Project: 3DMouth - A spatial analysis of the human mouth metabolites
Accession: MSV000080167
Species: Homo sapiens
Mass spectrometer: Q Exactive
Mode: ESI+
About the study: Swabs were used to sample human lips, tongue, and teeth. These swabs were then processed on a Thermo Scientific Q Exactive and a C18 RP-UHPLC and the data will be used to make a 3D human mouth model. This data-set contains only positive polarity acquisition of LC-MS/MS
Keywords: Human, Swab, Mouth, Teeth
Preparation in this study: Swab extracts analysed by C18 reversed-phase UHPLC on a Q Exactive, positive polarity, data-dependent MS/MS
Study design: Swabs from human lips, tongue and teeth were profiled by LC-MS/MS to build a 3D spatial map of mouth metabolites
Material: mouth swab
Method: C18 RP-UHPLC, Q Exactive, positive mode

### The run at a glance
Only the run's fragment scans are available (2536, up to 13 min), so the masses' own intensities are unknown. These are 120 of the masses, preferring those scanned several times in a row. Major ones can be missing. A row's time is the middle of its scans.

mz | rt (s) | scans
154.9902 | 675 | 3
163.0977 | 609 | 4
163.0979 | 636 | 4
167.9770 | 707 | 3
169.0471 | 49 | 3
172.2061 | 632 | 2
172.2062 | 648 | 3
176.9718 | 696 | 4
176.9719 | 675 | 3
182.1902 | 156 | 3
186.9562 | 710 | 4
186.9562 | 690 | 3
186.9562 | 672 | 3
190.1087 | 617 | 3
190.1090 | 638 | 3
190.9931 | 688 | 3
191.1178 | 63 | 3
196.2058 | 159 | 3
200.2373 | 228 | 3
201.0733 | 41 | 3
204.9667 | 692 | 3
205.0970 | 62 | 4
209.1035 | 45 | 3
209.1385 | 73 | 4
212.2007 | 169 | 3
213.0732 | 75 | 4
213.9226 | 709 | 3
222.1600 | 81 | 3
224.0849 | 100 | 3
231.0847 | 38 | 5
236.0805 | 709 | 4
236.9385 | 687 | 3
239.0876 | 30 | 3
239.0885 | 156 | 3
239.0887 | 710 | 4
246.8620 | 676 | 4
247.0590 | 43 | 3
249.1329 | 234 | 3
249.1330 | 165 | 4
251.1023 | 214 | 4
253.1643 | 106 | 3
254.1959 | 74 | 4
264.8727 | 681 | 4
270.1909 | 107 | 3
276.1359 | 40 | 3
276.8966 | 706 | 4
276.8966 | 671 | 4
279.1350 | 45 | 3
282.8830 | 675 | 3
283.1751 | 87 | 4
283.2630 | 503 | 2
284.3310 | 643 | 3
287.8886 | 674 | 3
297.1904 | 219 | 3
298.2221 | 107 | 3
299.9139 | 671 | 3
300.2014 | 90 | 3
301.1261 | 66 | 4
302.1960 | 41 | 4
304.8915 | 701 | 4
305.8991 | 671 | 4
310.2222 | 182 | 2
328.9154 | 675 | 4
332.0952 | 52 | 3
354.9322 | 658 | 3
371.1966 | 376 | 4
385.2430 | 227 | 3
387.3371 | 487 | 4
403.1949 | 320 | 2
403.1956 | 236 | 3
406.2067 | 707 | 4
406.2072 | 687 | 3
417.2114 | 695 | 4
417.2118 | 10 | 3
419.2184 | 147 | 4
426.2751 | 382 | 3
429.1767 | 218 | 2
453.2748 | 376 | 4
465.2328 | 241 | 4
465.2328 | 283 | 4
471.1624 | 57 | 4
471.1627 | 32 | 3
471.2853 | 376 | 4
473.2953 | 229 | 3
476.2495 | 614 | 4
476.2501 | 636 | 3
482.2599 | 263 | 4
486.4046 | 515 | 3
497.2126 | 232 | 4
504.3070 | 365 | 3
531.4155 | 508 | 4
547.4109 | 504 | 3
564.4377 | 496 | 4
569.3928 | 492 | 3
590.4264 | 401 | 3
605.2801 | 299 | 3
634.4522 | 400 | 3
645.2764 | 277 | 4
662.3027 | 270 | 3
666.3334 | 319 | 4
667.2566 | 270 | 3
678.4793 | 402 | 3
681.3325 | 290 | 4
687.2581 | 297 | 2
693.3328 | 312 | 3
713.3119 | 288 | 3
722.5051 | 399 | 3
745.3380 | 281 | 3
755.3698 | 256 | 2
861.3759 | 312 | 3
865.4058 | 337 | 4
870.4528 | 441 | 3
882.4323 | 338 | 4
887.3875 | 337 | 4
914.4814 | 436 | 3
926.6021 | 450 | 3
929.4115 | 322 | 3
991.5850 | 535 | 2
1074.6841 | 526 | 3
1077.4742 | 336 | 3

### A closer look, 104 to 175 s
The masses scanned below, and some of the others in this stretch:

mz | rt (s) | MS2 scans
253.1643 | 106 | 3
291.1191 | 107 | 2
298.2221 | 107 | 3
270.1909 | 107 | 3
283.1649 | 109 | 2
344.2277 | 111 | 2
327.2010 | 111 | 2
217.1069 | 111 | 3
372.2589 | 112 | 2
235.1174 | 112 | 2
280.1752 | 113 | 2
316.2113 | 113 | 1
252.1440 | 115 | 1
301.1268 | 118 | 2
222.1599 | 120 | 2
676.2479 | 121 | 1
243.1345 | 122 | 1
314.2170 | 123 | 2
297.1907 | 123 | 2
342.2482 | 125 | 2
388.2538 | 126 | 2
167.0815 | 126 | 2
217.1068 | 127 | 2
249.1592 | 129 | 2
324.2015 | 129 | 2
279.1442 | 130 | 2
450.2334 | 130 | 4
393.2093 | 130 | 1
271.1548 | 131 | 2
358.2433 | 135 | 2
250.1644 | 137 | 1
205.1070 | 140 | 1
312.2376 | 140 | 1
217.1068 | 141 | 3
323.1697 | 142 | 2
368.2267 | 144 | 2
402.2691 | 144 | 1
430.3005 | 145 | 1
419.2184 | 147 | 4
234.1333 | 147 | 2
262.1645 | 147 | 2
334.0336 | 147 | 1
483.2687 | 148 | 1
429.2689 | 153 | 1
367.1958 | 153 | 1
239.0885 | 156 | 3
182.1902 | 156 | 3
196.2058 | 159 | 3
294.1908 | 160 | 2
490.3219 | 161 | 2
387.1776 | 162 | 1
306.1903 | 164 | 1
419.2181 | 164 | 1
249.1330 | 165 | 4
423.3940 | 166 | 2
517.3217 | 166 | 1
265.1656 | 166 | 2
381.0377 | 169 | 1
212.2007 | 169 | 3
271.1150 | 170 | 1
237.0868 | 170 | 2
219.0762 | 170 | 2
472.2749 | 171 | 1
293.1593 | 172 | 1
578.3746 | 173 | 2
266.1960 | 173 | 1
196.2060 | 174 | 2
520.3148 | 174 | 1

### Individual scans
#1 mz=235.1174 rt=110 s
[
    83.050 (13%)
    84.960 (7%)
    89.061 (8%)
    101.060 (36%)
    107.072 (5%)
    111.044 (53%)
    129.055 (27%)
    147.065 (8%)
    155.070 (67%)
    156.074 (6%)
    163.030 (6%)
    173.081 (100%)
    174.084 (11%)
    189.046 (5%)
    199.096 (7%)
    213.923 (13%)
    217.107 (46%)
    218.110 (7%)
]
Likely formula C10H18O6 ([M+H]+, ion C10H19O6+). Class: Hydroxy acids and derivatives.
Structure candidates for C10H18O6 [M+H]+, most likely first:
  6-[2-(2-hydroxyethoxy)ethoxy]-6-oxohexanoic acid, O=C(O)CCCCC(=O)OCCOCCO, p=0.51
  bis(2-hydroxyethyl) hexanedioate, O=C(CCCCC(=O)OCCO)OCCO, p=0.18
  not listed, p=0.31
Peaks:
  83.050 C5H7O+ (C5H12O5 lost)
  89.061 C4H9O2+ (C6H10O4 lost)
  101.060 C5H9O2+ (C5H10O4 lost)
  111.044 C6H7O2+
  129.055 C6H9O3+ (C4H10O3 lost)
  147.065 C6H11O4+ (C4H8O2 lost)
  199.096 C10H15O4+ (2 H2O lost)

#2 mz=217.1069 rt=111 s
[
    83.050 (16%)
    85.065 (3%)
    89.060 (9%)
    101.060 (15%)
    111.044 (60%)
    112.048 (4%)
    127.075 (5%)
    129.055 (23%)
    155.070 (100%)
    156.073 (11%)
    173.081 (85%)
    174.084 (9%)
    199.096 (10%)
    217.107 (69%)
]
Composition C10H17O5+; not identified further.
Peaks:
  83.050 C5H7O+ (C5H10O4 lost)
  89.060 C4H9O2+ (C6H8O3 lost)
  101.060 C5H9O2+ (C5H8O3 lost)
  111.044 C6H7O2+ (C4H10O3 lost)
  127.075 C7H11O2+ (C3H6O3 lost)
  129.055 C6H9O3+ (C4H8O2 lost)
  199.096 C10H15O4+ (H2O lost)

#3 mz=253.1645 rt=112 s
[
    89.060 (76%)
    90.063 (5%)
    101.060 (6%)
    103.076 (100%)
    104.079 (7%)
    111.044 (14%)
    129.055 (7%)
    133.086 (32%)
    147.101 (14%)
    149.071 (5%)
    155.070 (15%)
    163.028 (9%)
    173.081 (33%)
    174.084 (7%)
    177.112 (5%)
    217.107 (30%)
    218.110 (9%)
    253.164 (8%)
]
Likely formula C11H24O6 ([M+H]+, ion C11H25O6+). Class: Organooxygen compounds.
Structure candidates for C11H24O6 [M+H]+, most likely first:
  2,5,8,11,14-Pentaoxahexadecan-16-ol, COCCOCCOCCOCCOCCO, p=0.19
  not listed, p=0.81
Peaks:
  89.060 C4H9O2+ (C7H16O4 lost)
  101.060 C5H9O2+
  103.076 C5H11O2+ (C6H14O4 lost)
  111.044 C6H7O2+
  129.055 C6H9O3+
  133.086 C6H13O3+ (C5H12O3 lost)
  147.101 C7H15O3+ (C4H10O3 lost)
  177.112 C8H17O4+ (C3H8O2 lost)
  253.164 C11H25O6+ precursor

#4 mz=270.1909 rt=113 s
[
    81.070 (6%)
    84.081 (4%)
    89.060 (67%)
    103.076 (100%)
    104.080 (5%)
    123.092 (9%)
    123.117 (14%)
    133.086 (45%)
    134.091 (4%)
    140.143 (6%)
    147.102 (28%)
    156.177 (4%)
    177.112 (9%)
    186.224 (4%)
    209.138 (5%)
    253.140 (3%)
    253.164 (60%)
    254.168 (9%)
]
Elutes with scan 3, and together they fit one molecule, C11H24O6, as [M+H]+ there and [M+NH4]+ here. [M+NH4]+ of C11H24O6: 2,5,8,11,14-Pentaoxahexadecan-16-ol, COCCOCCOCCOCCOCCO. Class: Organooxygen compounds.
Structure candidates for C11H24O6 [M+NH4]+, most likely first:
  2,5,8,11,14-Pentaoxahexadecan-16-ol, COCCOCCOCCOCCOCCO, p=0.93
  not listed, p=0.07
Peaks:
  81.070 C6H9+
  89.060 C4H9O2+
  103.076 C5H11O2+ (piece *CCOCCOC)
  123.117 C9H15+
  133.086 C6H13O3+
  147.102 C7H15O3+ (piece *CCOCCOCCOC)
  177.112 C8H17O4+
  209.138 C9H21O5+ (C2H7NO lost)
  253.164 C11H25O6+ (NH3 lost)

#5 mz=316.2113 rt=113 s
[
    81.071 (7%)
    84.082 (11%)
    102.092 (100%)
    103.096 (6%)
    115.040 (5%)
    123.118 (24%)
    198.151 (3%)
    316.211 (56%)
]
Likely formula C16H29NO5 ([M+H]+, ion C16H30NO5+). Class: Fatty Acyls.
Structure candidates for C16H29NO5 [M+H]+, most likely first:
  COC(=O)CCC(=O)OCCN1C(C)(C)CC(O)CC1(C)C, p=0.11
  CC1(C)CC(OC(=O)CCCC(=O)O)CC(C)(C)N1CCO (in silico), p=0.03
  COC(=O)CCC(=O)OC1CC(C)(C)N(CCO)C(C)(C)C1 (in silico), p=0.03
  not listed, p=0.83
Peaks:
  81.071 C6H9+
  84.082 C5H10N+
  102.092 C5H12NO+
  115.040 C5H7O3+
  123.118 C9H15+ (C7H15NO5 lost)
  316.211 C16H30NO5+ precursor

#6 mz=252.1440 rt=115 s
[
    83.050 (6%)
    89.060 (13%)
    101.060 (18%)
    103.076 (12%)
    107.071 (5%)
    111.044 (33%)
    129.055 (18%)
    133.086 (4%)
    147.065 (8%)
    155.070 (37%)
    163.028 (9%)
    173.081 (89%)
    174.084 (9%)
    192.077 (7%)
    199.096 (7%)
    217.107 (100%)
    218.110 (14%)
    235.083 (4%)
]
Appears at about the same time as scan 1, and together they fit one molecule, C10H18O6, as [M+H]+ there and [M+NH4]+ here. [M+NH4]+ of C10H18O6; a weak lead is 6-[2-(2-hydroxyethoxy)ethoxy]-6-oxohexanoic acid, O=C(O)CCCCC(=O)OCCOCCO or something close to it.
Structure candidates for C10H18O6 [M+NH4]+, most likely first:
  6-[2-(2-hydroxyethoxy)ethoxy]-6-oxohexanoic acid, O=C(O)CCCCC(=O)OCCOCCO, p=0.41
  bis(2-hydroxyethyl) hexanedioate, O=C(CCCCC(=O)OCCO)OCCO, p=0.22
  bis(2-hydroxyethyl) 3-methylpentanedioate, CC(CC(=O)OCCO)CC(=O)OCCO, p=0.04
  not listed, p=0.33
Peaks:
  83.050 C5H7O+
  89.060 C4H9O2+ (C6H13NO4 lost)
  101.060 C5H9O2+ (C5H13NO4 lost)
  103.076 C5H11O2+ (C5H11NO4 lost)
  107.071 C4H11O3+ (C6H11NO3 lost)
  111.044 C6H7O2+
  129.055 C6H9O3+
  147.065 C6H11O4+ (C4H11NO2 lost)
  199.096 C10H15O4+ (2 H2O + NH3 lost)

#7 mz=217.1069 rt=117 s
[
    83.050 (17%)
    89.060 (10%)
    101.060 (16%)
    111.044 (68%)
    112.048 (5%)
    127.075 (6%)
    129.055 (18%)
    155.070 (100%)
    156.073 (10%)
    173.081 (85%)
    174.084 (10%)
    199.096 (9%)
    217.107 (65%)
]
Composition C10H17O5+; not identified further.
Peaks:
  83.050 C5H7O+ (C5H10O4 lost)
  89.060 C4H9O2+ (C6H8O3 lost)
  101.060 C5H9O2+ (C5H8O3 lost)
  111.044 C6H7O2+ (C4H10O3 lost)
  127.075 C7H11O2+ (C3H6O3 lost)
  129.055 C6H9O3+ (C4H8O2 lost)
  199.096 C10H15O4+ (H2O lost)

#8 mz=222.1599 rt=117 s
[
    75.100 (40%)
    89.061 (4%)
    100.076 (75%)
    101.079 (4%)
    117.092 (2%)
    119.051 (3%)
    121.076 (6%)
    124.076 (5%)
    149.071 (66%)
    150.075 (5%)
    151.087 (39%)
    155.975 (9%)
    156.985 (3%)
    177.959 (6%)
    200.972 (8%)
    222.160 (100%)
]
Likely formula C12H19N3O ([M+H]+, ion C12H20N3O+). Class: Benzene and substituted derivatives.
Structure candidates for C12H19N3O [M+H]+, most likely first:
  3-(3-amino-4-methylphenyl)-1,1-diethylurea, CCN(CC)C(=O)Nc1ccc(C)c(N)c1, p=0.12
  3-(3-amino-2-methylphenyl)-1,1-diethylurea, CCN(CC)C(=O)Nc1cccc(N)c1C, p=0.11
  3-(5-amino-2-methylphenyl)-1,1-diethylurea, CCN(CC)C(=O)Nc1cc(N)ccc1C, p=0.08
  not listed, p=0.69
Peaks:
  100.076 C5H10NO+ (C7H10N2 lost)
  119.051 C8H7O+ (C4H13N3 lost)
  121.076 C7H9N2+ (C5H11NO lost)
  124.076 C7H10NO+ (C5H10N2 lost)
  149.071 C8H9N2O+ (C4H11N lost)
  151.087 C8H11N2O+ (C4H9N lost)
  222.160 C12H20N3O+ precursor

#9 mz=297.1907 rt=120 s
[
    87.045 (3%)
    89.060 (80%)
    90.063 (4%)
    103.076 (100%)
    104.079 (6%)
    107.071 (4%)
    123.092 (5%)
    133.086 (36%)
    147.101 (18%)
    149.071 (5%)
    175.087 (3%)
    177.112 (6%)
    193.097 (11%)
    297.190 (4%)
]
[M+H]+ of C13H28O7; a weak lead is hexaethylene glycol monomethyl ether, COCCOCCOCCOCCOCCOCCO or something close to it. Class: Organooxygen compounds.
Structure candidates for C13H28O7 [M+H]+, most likely first:
  hexaethylene glycol monomethyl ether, COCCOCCOCCOCCOCCOCCO, p=0.45
  not listed, p=0.55
Peaks:
  89.060 C4H9O2+
  103.076 C5H11O2+ (C8H18O5 lost)
  133.086 C6H13O3+ (C7H16O4 lost)
  147.101 C7H15O3+ (C6H14O4 lost)
  177.112 C8H17O4+ (C5H12O3 lost)
  297.190 C13H29O7+ precursor

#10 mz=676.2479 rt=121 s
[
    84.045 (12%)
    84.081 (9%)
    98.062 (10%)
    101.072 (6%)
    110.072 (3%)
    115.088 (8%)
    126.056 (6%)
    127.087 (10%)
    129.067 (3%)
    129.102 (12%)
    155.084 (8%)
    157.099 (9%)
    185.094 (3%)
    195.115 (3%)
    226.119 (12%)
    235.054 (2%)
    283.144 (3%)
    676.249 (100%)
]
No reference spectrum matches. No confident formula. Small ions: 126.056 C6H8NO2+, 115.088 C5H11N2O+, 101.072 C4H9N2O+, 98.062 C5H8NO+, 84.081 C5H10N+, 84.045 C4H6NO+.

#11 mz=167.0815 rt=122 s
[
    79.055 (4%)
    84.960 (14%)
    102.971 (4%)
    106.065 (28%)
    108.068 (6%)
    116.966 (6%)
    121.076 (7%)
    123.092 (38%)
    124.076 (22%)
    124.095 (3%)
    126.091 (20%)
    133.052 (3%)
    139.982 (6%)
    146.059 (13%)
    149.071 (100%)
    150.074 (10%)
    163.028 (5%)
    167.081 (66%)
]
Likely formula C8H10N2O2 ([M+H]+, ion C8H11N2O2+).
Peaks:
  106.065 C7H8N+ (CH3NO2 lost)
  121.076 C7H9N2+ (CH2O2 lost)
  123.092 C7H11N2+ (CO2 lost)
  124.076 C7H10NO+ (HNCO lost)
  149.071 C8H9N2O+ (H2O lost)
  167.081 C8H11N2O2+ precursor

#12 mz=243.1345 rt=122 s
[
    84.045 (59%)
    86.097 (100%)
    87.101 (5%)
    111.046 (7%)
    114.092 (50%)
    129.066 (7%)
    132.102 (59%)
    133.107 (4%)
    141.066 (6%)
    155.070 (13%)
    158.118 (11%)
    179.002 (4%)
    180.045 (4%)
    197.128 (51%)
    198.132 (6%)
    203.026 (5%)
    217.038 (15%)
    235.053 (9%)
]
Composition C11H19N2O4+; not identified further. Class: Carboxylic acids and derivatives.
Structure candidates, most likely first:
  Pyroglutamylleucine, CC(C)CC(NC(=O)C1CCC(=O)N1)C(=O)O as [M+H]+, p=0.22
  CC(C)CC1NC(=O)C(CCC(=O)O)NC1=O as [M+H]+, p=0.11
  Glu-Leu, CC(C)CC(NC(=O)C(N)CCC(=O)O)C(=O)O as [M+H-H2O]+, p=0.06
  PyroglutamylIsoleucine, CCC(C)C(NC(=O)C1CCC(=O)N1)C(=O)O as [M+H]+, p=0.04
  not listed, p=0.57
Peaks:
  84.045 C4H6NO+ (C7H13NO3 lost)
  86.097 C5H12N+ (C6H7NO4 lost)
  111.046 C6H7O2+ (C5H12N2O2 lost)
  114.092 C6H12NO+ (C5H7NO3 lost)
  129.066 C5H9N2O2+ (C6H10O2 lost)
  132.102 C6H14NO2+ (C5H5NO2 lost)
  141.066 C6H9N2O2+ (C5H10O2 lost)
  158.118 C8H16NO2+ (C3H3NO2 lost)
  197.128 C10H17N2O2+ (CH2O2 lost)

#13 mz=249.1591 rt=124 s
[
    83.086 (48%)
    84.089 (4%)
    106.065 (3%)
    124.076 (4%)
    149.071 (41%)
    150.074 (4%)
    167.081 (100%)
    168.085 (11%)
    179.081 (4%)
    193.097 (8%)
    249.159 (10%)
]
Likely formula C14H20N2O2 ([M+H]+, ion C14H21N2O2+). Class: Benzene and substituted derivatives.
Peaks:
  83.086 C6H11+ (C8H10N2O2 lost)
  149.071 C8H9N2O+ (C6H12O lost)
  167.081 C8H11N2O2+ (C6H10 lost)
  179.081 C9H11N2O2+ (C5H10 lost)
  193.097 C10H13N2O2+ (C4H8 lost)
  249.159 C14H21N2O2+ precursor

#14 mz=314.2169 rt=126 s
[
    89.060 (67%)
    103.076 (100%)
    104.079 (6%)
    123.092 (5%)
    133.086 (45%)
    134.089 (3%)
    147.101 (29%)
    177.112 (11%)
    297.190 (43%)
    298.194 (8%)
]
Elutes with scan 9, and together they fit one molecule, C13H28O7, as [M+H]+ there and [M+NH4]+ here. The ion is then C13H32NO7+.
Structure candidates for C13H28O7 [M+NH4]+, most likely first:
  hexaethylene glycol monomethyl ether, COCCOCCOCCOCCOCCOCCO, p=0.50
  not listed, p=0.50
Peaks:
  89.060 C4H9O2+
  103.076 C5H11O2+
  133.086 C6H13O3+
  147.101 C7H15O3+
  297.190 C13H29O7+ (NH3 lost)

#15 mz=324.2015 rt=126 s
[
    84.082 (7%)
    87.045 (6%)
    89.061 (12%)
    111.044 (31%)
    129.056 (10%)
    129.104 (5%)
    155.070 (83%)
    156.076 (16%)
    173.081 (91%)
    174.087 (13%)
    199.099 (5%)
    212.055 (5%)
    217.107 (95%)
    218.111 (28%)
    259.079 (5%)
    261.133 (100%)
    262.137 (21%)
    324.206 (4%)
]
Likely formula C14H26O7 ([M+NH4]+, ion C14H30NO7+).
Peaks:
  87.045 C4H7O2+
  89.061 C4H9O2+
  111.044 C6H7O2+
  129.056 C6H9O3+
  261.133 C12H21O6+
  324.206 C14H30NO7+ precursor

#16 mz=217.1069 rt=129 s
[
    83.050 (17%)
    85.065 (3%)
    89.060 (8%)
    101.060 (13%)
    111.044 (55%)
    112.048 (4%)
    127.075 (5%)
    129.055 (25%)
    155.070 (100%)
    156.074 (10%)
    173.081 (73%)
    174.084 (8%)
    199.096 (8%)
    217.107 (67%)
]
Composition C10H17O5+; not identified further.
Peaks:
  83.050 C5H7O+ (C5H10O4 lost)
  89.060 C4H9O2+ (C6H8O3 lost)
  101.060 C5H9O2+ (C5H8O3 lost)
  111.044 C6H7O2+ (C4H10O3 lost)
  127.075 C7H11O2+ (C3H6O3 lost)
  129.055 C6H9O3+ (C4H8O2 lost)
  199.096 C10H15O4+ (H2O lost)

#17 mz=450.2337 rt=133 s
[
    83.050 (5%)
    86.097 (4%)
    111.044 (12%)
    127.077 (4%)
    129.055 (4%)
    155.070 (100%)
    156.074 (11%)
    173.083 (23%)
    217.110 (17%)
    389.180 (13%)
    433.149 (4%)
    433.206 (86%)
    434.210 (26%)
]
Composition C20H36NO10+; not identified further. Class: Carboxylic acids and derivatives.
Peaks:
  83.050 C5H7O+
  111.044 C6H7O2+
  127.077 C7H11O2+
  129.055 C6H9O3+
  389.180 C18H29O9+ (C2H7NO lost)
  433.206 C20H33O10+ (NH3 lost)

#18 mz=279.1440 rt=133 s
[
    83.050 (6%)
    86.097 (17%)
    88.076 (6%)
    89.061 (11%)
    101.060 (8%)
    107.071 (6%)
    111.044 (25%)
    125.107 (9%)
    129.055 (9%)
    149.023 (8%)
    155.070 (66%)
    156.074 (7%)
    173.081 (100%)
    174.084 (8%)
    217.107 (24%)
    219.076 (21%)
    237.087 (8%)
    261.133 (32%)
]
Best formula C13H15N3O3 as [M+NH4]+; not identified further.
Peaks:
  83.050 C5H7O+ (C8H12N4O2 lost)
  86.097 C5H12N+ (C8H7N3O3 lost)
  88.076 C4H10NO+ (C9H9N3O2 lost)
  101.060 C5H9O2+ (C8H10N4O lost)
  107.071 C4H11O3+ (C9H8N4 lost)
  111.044 C6H7O2+ (C7H12N4O lost)
  125.107 C7H13N2+ (C6H6N2O3 lost)
  129.055 C6H9O3+ (C7H10N4 lost)
  149.023 C8H5O3+ (C5H14N4 lost)
  219.076 C11H11N2O3+ (C2H8N2 lost)
  261.133 C13H17N4O2+ (H2O lost)

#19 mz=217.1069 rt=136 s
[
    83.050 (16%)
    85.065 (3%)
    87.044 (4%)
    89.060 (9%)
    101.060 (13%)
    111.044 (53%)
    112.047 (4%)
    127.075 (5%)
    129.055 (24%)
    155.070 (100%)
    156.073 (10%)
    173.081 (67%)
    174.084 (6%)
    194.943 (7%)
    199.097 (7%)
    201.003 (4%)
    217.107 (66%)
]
Composition C10H17O5+; not identified further.
Peaks:
  83.050 C5H7O+ (C5H10O4 lost)
  89.060 C4H9O2+ (C6H8O3 lost)
  101.060 C5H9O2+ (C5H8O3 lost)
  111.044 C6H7O2+ (C4H10O3 lost)
  127.075 C7H11O2+ (C3H6O3 lost)
  129.055 C6H9O3+ (C4H8O2 lost)
  199.097 C10H15O4+ (H2O lost)

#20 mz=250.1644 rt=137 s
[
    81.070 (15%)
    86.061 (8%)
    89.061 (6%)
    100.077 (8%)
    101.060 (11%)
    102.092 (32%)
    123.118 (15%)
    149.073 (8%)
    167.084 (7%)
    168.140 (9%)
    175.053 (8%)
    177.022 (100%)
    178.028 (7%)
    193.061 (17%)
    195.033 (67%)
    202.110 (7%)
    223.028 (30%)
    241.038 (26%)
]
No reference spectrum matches. No confident formula. Small ions: 123.118 C9H15+, 100.077 C5H10NO+, 89.061 C4H9O2+, 86.061 C4H8NO+, 81.070 C6H9+.

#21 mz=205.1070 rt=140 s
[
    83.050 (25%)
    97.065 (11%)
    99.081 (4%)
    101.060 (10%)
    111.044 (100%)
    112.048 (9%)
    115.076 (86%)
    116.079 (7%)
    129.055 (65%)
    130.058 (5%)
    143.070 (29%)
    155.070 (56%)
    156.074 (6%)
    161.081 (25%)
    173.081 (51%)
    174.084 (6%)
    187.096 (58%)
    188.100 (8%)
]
Likely formula C9H16O5 ([M+H]+, ion C9H17O5+).
Structure candidates for C9H16O5 [M+H]+, most likely first:
  COC(=O)CCCCC(=O)OCCO (in silico), p=0.07
  O=C(O)CCCCCC(=O)OCCO (in silico), p=0.04
  not listed, p=0.89
Peaks:
  83.050 C5H7O+ (C4H10O4 lost)
  97.065 C6H9O+ (C3H8O4 lost)
  101.060 C5H9O2+ (C4H8O3 lost)
  111.044 C6H7O2+
  115.076 C6H11O2+ (C3H6O3 lost)
  129.055 C6H9O3+ (C3H8O2 lost)
  143.070 C7H11O3+ (C2H6O2 lost)
  161.081 C7H13O4+ (C2H4O lost)
  187.096 C9H15O4+ (H2O lost)

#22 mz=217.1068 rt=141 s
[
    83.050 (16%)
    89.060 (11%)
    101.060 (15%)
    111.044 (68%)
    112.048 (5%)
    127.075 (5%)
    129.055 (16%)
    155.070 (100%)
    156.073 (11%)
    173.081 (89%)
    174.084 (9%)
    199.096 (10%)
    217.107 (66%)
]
Composition C10H17O5+; not identified further.
Peaks:
  83.050 C5H7O+ (C5H10O4 lost)
  89.060 C4H9O2+ (C6H8O3 lost)
  101.060 C5H9O2+ (C5H8O3 lost)
  111.044 C6H7O2+ (C4H10O3 lost)
  127.075 C7H11O2+ (C3H6O3 lost)
  129.055 C6H9O3+ (C4H8O2 lost)
  199.096 C10H15O4+ (H2O lost)

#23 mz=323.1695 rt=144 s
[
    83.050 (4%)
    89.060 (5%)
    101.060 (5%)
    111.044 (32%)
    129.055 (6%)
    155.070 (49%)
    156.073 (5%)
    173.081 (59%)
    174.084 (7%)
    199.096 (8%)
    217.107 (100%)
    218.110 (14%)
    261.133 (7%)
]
Composition C14H27O8+; not identified further. Class: Fatty Acyls.
Peaks:
  83.050 C5H7O+
  89.060 C4H9O2+
  101.060 C5H9O2+
  111.044 C6H7O2+
  129.055 C6H9O3+ (C8H18O5 lost)
  261.133 C12H21O6+ (C2H6O2 lost)

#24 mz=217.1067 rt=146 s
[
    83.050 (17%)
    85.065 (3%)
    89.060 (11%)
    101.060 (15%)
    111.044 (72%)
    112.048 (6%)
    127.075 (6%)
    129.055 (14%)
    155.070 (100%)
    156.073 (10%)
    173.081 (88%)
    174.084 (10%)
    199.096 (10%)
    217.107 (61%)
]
Composition C10H17O5+; not identified further.
Peaks:
  83.050 C5H7O+ (C5H10O4 lost)
  89.060 C4H9O2+ (C6H8O3 lost)
  101.060 C5H9O2+ (C5H8O3 lost)
  111.044 C6H7O2+ (C4H10O3 lost)
  127.075 C7H11O2+ (C3H6O3 lost)
  129.055 C6H9O3+ (C4H8O2 lost)
  199.096 C10H15O4+ (H2O lost)

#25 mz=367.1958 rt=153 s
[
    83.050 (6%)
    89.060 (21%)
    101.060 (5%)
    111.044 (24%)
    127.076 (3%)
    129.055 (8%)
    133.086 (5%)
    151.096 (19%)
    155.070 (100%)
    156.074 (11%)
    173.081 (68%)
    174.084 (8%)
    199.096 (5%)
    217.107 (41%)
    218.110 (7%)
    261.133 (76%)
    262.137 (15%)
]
Likely formula C16H30O9 ([M+H]+, ion C16H31O9+).
Structure candidates for C16H30O9 [M+H]+, most likely first:
  O=C(O)CCCCC(=O)OCCOCCOCCOCCOCCO, p=0.16
  O=C(CCCCC(=O)OCCOCCOCCO)OCCOCCO (in silico), p=0.06
  not listed, p=0.78
Peaks:
  83.050 C5H7O+
  89.060 C4H9O2+
  101.060 C5H9O2+
  111.044 C6H7O2+
  129.055 C6H9O3+
  133.086 C6H13O3+
  151.096 C6H15O4+
  199.096 C10H15O4+
  261.133 C12H21O6+ (C4H10O3 lost)

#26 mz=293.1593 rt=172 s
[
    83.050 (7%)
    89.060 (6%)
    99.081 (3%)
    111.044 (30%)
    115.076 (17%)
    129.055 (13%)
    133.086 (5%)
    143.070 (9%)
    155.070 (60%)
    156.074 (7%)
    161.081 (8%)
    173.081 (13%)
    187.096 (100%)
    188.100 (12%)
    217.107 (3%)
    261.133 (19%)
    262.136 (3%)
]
Likely formula C13H24O7 ([M+H]+, ion C13H25O7+).
Structure candidates for C13H24O7 [M+H]+, most likely first:
  COC(=O)CCCCC(=O)OCCOCCOCCO (in silico), p=0.12
  not listed, p=0.88
Peaks:
  83.050 C5H7O+
  89.060 C4H9O2+
  111.044 C6H7O2+
  115.076 C6H11O2+ (C7H14O5 lost)
  129.055 C6H9O3+ (C7H16O4 lost)
  133.086 C6H13O3+ (C7H12O4 lost)
  143.070 C7H11O3+ (C6H14O4 lost)
  161.081 C7H13O4+ (C6H12O3 lost)
  187.096 C9H15O4+ (C4H10O3 lost)
  261.133 C12H21O6+ (CH4O lost)

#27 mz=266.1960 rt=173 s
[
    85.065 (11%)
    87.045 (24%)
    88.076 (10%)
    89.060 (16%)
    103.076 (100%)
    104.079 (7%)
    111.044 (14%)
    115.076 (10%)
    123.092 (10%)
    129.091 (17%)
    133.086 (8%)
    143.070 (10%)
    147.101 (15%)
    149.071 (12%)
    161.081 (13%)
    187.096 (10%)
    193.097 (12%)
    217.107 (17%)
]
Likely formula C12H24O5 ([M+NH4]+, ion C12H28NO5+).
Peaks:
  85.065 C5H9O+
  87.045 C4H7O2+
  89.060 C4H9O2+ (C8H19NO3 lost)
  103.076 C5H11O2+ (C7H17NO3 lost)
  111.044 C6H7O2+
  115.076 C6H11O2+
  129.091 C7H13O2+
  133.086 C6H13O3+ (C6H15NO2 lost)
  143.070 C7H11O3+
  147.101 C7H15O3+ (C5H13NO2 lost)

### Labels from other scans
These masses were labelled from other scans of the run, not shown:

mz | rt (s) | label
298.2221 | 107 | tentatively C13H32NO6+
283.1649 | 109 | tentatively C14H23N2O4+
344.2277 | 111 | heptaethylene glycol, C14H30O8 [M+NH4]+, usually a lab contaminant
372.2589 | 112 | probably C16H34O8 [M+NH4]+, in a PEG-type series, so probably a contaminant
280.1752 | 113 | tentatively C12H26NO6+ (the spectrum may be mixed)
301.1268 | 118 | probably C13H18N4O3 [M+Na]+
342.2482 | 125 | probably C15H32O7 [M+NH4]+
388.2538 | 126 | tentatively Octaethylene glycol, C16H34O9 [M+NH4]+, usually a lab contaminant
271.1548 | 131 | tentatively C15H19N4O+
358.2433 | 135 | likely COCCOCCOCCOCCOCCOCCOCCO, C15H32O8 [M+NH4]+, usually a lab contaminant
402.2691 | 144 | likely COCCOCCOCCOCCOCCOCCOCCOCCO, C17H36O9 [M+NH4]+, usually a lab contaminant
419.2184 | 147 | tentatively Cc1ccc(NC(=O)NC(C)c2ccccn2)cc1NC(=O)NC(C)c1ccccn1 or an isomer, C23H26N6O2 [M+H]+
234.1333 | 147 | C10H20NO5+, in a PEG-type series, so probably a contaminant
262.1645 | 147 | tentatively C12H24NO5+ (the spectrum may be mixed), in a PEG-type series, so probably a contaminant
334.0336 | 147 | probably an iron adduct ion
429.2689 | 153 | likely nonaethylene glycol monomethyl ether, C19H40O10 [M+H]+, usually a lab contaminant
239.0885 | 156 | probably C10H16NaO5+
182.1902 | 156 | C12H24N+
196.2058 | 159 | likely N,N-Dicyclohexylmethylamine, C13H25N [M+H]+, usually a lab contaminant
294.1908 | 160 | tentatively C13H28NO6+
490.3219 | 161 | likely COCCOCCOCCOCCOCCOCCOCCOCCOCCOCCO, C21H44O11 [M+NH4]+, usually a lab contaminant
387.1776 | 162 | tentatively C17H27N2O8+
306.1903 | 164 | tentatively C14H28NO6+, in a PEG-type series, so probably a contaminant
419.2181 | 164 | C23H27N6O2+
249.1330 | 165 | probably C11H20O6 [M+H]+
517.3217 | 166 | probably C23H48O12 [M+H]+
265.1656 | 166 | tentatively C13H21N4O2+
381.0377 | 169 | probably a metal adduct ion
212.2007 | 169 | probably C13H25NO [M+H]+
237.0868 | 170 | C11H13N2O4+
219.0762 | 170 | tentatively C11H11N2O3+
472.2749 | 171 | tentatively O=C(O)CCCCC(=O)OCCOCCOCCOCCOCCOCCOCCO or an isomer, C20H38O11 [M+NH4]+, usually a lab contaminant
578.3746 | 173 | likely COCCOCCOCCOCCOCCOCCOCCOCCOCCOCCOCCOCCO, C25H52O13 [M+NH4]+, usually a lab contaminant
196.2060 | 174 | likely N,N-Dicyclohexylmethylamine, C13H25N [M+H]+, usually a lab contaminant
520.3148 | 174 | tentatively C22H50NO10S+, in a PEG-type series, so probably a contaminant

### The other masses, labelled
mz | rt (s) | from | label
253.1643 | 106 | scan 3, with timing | probably [M+H]+ of the molecule that gives 270.1909 (2,5,8,11,14-Pentaoxahexadecan-16-ol), usually a lab contaminant
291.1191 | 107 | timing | probably [M+K]+ of the molecule that gives 270.1909 (2,5,8,11,14-Pentaoxahexadecan-16-ol), usually a lab contaminant
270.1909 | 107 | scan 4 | 2,5,8,11,14-Pentaoxahexadecan-16-ol, C11H24O6 [M+NH4]+, usually a lab contaminant
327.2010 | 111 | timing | probably [M+H]+ of the molecule that gives 344.2277 (heptaethylene glycol), usually a lab contaminant
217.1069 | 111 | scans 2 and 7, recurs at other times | C10H17O5+ (perhaps background, or a peak's tail)
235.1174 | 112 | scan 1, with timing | probably [M+H]+ of the molecule that gives 252.1440 (C10H18O6), usually a lab contaminant
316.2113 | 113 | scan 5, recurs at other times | probably C16H29NO5 [M+H]+ (perhaps background, or a peak's tail)
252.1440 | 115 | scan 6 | tentatively 6-[2-(2-hydroxyethoxy)ethoxy]-6-oxohexanoic acid or an isomer, C10H18O6 [M+NH4]+, usually a lab contaminant
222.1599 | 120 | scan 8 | probably C12H19N3O [M+H]+
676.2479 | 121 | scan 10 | unassigned
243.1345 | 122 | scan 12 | C11H19N2O4+
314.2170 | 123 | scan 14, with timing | probably [M+NH4]+ of the molecule that gives 297.1907 (tentatively hexaethylene glycol monomethyl ether or an isomer), usually a lab contaminant
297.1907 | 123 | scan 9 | tentatively hexaethylene glycol monomethyl ether or an isomer, C13H28O7 [M+H]+, usually a lab contaminant
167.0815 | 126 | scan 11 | probably C8H10N2O2 [M+H]+
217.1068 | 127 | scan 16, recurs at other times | C10H17O5+ (perhaps background, or a peak's tail)
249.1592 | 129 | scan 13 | probably C14H20N2O2 [M+H]+
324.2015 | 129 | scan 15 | probably C14H26O7 [M+NH4]+
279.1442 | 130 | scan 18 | probably C13H15N3O3 [M+NH4]+
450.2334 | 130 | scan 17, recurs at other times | C20H36NO10+ (perhaps background, or a peak's tail)
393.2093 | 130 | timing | probably [M+Na]+ of the molecule that gives 388.2538 (tentatively Octaethylene glycol), usually a lab contaminant
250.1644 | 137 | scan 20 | unassigned
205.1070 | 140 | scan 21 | probably C9H16O5 [M+H]+
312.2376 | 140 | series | likely an ethoxylated polymer, in a series with steps of C2H4O
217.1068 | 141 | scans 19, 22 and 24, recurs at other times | C10H17O5+ (perhaps background, or a peak's tail)
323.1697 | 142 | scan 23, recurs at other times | C14H27O8+ (perhaps background, or a peak's tail)
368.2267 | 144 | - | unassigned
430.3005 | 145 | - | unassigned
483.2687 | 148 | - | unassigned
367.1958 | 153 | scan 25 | probably C16H30O9 [M+H]+
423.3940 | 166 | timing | probably [2M+H]+ of the molecule that gives 212.2007 (C13H25NO)
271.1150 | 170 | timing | probably [M+Na]+ of the molecule that gives 249.1330 (C11H20O6)
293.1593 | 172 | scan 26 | probably C13H24O7 [M+H]+
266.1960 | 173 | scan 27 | probably C12H24O5 [M+NH4]+, in a PEG-type series, so probably a contaminant

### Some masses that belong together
- At 107 s, 3 masses probably come from one molecule, 2,5,8,11,14-Pentaoxahexadecan-16-ol (C11H24O6), usually a lab contaminant: 270.1909 [M+NH4]+, 253.1643 [M+H]+ and 291.1191 [M+K]+.
- At 111 s, 2 masses probably come from one molecule, heptaethylene glycol (C14H30O8), usually a lab contaminant: 344.2277 [M+NH4]+ and 327.2010 [M+H]+.
- At 115 s, 2 masses probably come from one molecule, tentatively 6-[2-(2-hydroxyethoxy)ethoxy]-6-oxohexanoic acid or an isomer (C10H18O6), usually a lab contaminant: 252.1440 [M+NH4]+ and 235.1174 [M+H]+.
- At 123 s, 2 masses probably come from one molecule, tentatively hexaethylene glycol monomethyl ether or an isomer (C13H28O7), usually a lab contaminant: 297.1907 [M+H]+ and 314.2170 [M+NH4]+.
- At 126 s, 2 masses probably come from one molecule, tentatively Octaethylene glycol (C16H34O9), usually a lab contaminant: 388.2538 [M+NH4]+ and 393.2093 [M+Na]+.
- At 165 s, 2 masses probably come from one molecule, C11H20O6: 249.1330 [M+H]+ and 271.1150 [M+Na]+.
- At 169 s, 2 masses probably come from one molecule, C13H25NO: 212.2007 [M+H]+ and 423.3940 [2M+H]+.